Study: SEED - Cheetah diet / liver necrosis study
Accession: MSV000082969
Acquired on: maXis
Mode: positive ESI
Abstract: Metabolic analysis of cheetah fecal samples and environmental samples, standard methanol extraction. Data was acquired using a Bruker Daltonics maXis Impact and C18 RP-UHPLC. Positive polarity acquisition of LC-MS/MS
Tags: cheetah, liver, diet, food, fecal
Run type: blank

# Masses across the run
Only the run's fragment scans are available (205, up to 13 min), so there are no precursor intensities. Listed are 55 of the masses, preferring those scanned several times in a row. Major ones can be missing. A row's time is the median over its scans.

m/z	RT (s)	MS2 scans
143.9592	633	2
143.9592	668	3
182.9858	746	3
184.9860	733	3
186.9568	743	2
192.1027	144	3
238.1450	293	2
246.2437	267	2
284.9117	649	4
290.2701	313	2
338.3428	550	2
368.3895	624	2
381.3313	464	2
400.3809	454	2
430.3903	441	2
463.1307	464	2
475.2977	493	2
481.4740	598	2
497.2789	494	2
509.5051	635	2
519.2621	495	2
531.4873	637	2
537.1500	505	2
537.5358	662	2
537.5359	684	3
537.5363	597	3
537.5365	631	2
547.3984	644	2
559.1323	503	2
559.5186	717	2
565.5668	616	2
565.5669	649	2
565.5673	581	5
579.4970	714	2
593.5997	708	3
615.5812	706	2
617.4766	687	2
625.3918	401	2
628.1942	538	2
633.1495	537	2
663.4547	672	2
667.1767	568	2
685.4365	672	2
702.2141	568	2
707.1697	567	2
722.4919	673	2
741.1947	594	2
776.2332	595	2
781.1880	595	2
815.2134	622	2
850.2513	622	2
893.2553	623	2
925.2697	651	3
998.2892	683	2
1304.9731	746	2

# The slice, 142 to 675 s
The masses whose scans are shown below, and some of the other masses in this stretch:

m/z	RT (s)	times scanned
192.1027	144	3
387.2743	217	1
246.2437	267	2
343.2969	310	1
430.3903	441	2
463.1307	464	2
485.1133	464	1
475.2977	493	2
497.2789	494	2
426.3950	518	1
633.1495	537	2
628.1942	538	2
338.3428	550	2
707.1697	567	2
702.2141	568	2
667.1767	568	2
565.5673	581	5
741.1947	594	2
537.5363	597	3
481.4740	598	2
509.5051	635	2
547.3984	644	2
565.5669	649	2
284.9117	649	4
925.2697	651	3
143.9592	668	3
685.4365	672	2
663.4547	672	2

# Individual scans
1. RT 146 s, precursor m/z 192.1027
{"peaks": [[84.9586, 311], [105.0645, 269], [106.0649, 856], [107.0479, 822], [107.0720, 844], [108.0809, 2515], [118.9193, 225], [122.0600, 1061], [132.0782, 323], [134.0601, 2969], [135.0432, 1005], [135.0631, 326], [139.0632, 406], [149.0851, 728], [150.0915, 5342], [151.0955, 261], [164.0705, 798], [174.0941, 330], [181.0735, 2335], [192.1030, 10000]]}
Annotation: The ion is C11H14NO2+. Estimated probability 1.00. Likely class: Pyridines and derivatives.
Assigned peaks: 192.1030 = C11H14NO2+ precursor | 164.0705 = C9H10NO2+ loss of C2H4 | 150.0915 = C9H12NO+ loss of C2H2O | 135.0432 = C8H7O2+ loss of C3H7N | 134.0601 = C8H8NO+ loss of C3H6O | 122.0600 = C7H8NO+ loss of C4H6O | 108.0809 = C7H10N+ loss of C4H4O2 | 106.0649 = C7H8N+ loss of C4H6O2

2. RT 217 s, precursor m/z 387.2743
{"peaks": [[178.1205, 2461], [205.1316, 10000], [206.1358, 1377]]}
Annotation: The ion is C20H36N4NaO2+. Estimated probability 0.98.
Assigned peaks: 205.1316 = C10H18N2NaO+ | 178.1205 = C9H17NNaO+

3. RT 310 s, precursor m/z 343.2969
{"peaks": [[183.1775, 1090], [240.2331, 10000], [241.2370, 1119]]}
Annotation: The ion is C19H39N2O3+. Estimated probability 1.00.
Assigned peaks: 240.2331 = C15H30NO+

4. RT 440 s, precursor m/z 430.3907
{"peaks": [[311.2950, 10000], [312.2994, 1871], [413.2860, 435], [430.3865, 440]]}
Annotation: The ion is C25H52NO4+. Estimated probability 0.99.
Assigned peaks: 430.3865 = C25H52NO4+ precursor | 311.2950 = C20H39O2+

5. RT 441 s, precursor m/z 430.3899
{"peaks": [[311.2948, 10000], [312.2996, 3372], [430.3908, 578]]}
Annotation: The ion is C25H52NO4+. Estimated probability 0.98.
Assigned peaks: 430.3908 = C25H52NO4+ precursor | 311.2948 = C20H39O2+

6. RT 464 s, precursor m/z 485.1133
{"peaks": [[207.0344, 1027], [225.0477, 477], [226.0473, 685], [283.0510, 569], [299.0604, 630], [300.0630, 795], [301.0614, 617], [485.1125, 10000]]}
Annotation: The ion is C23H21F3N2NaO3S+. This ion alone may not settle the call. Estimated probability 0.90.

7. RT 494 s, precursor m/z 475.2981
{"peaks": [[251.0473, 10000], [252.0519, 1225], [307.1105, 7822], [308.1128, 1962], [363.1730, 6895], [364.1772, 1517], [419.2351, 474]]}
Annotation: C28H44O4P+; most likely C28H43O4P as [M+H]+. No structure assigned. Estimated probability 0.90.
Assigned peaks: 419.2351 = C24H36O4P+ loss of C4H8 | 363.1730 = C20H28O4P+ | 307.1105 = C16H20O4P+ | 251.0473 = C12H12O4P+

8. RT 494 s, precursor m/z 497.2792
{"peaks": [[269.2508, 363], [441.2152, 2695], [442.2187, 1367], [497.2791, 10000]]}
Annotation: Elutes with scan 7, and together they fit one molecule, C28H43O4P, as [M+H]+ there and [M+Na]+ here. [M+Na]+ of C28H43O4P; best candidate, uncertain: bis(2,4-ditert-butylphenyl) hydrogen phosphate, CC(C)(C)c1ccc(OP(=O)(O)Oc2ccc(C(C)(C)C)cc2C(C)(C)C)c(C(C)(C)C)c1. This ion alone may not settle the call. Estimated probability 0.54.
Assigned peaks: 497.2791 = C28H43NaO4P+ precursor | 441.2152 = C24H35NaO4P+ loss of C4H8

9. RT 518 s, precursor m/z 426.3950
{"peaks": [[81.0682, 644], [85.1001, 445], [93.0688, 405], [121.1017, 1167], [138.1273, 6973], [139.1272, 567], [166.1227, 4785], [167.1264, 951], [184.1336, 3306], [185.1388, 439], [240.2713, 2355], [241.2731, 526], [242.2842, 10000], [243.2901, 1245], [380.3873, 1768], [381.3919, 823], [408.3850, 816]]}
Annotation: C26H52NO3+; most likely C26H51NO3 as [M+H]+. No structure assigned. Estimated probability 0.99.
Possible structures for C26H51NO3 [M+H]+ (probability): CCCCCCCCCCCCCCCCNC(=O)CCCCCCCCC(=O)O (in silico) 0.18 | not listed 0.82
Assigned peaks: 408.3850 = C26H50NO2+ loss of H2O | 380.3873 = C25H50NO+ loss of CH2O2 | 242.2842 = C16H36N+ | 184.1336 = C10H18NO2+ | 166.1227 = C10H16NO+ | 138.1273 = C9H16N+ | 121.1017 = C9H13+

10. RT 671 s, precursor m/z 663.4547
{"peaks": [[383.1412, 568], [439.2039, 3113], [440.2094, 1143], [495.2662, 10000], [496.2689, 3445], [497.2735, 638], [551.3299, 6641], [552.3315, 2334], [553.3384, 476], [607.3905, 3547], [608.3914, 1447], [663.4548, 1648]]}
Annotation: Tris(2,4-di-tert-butylphenyl)phosphate, C42H63O4P, [M+H]+, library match (level 2). SMILES CC(C)(C)c1ccc(OP(=O)(Oc2ccc(C(C)(C)C)cc2C(C)(C)C)Oc2ccc(C(C)(C)C)cc2C(C)(C)C)c(C(C)(C)C)c1.
Assigned peaks: 663.4548 = C42H64O4P+ precursor | 607.3905 = C38H56O4P+ loss of C4H8 | 551.3299 = C34H48O4P+ | 495.2662 = C30H40O4P+ | 439.2039 = C26H32O4P+ | 383.1412 = C22H24O4P+

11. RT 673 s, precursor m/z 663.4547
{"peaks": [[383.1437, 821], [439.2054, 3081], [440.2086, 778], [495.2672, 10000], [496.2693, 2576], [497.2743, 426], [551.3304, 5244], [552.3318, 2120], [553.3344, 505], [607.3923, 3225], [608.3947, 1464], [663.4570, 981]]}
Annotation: Level 2: Tris(2,4-di-tert-butylphenyl)phosphate | C42H63O4P | [M+H]+ | CC(C)(C)c1ccc(OP(=O)(Oc2ccc(C(C)(C)C)cc2C(C)(C)C)Oc2ccc(C(C)(C)C)cc2C(C)(C)C)c(C(C)(C)C)c1.
Assigned peaks: 663.4570 = C42H64O4P+ precursor | 607.3923 = C38H56O4P+ loss of C4H8 | 551.3304 = C34H48O4P+ | 495.2672 = C30H40O4P+ | 439.2054 = C26H32O4P+

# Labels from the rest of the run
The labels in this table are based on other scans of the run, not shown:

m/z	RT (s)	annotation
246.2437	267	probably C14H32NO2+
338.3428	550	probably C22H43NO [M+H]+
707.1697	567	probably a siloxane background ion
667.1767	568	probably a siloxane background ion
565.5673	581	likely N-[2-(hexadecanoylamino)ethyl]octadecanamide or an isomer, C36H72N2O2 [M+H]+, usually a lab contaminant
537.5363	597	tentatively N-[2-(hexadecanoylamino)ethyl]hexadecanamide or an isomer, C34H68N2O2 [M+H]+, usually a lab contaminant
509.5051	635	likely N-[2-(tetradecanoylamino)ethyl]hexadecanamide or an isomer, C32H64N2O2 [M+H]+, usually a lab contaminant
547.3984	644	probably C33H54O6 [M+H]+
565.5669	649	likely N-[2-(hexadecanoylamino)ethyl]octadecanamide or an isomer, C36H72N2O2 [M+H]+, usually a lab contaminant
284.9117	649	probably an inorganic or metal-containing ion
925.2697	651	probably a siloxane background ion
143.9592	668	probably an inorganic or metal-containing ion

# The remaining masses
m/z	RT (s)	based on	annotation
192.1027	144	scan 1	C11H14NO2+
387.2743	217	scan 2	C20H36N4NaO2+
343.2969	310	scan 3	C19H39N2O3+
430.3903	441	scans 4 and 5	C25H52NO4+
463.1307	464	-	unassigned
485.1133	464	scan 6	probably C23H21F3N2NaO3S+
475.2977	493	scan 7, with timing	probably [M+H]+ of the molecule that gives 497.2789 (C28H43O4P), usually a lab contaminant
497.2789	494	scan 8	tentatively bis(2,4-ditert-butylphenyl) hydrogen phosphate, C28H43O4P [M+Na]+, usually a lab contaminant
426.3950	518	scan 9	probably C26H51NO3 [M+H]+
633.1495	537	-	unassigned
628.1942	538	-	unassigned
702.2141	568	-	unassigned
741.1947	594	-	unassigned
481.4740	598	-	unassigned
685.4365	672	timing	probably [M+Na]+ of the molecule that gives 663.4547 (putatively Tris(2,4-di-tert-butylphenyl)phosphate), usually a lab contaminant
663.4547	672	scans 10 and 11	putatively Tris(2,4-di-tert-butylphenyl)phosphate, C42H63O4P [M+H]+, usually a lab contaminant

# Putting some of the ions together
- At 494 s, 2 masses probably come from one molecule, tentatively bis(2,4-ditert-butylphenyl) hydrogen phosphate (C28H43O4P), usually a lab contaminant: 497.2789 [M+Na]+ and 475.2977 [M+H]+.
- At 672 s, 2 masses probably come from one molecule, putatively Tris(2,4-di-tert-butylphenyl)phosphate (C42H63O4P), usually a lab contaminant: 663.4547 [M+H]+ and 685.4365 [M+Na]+.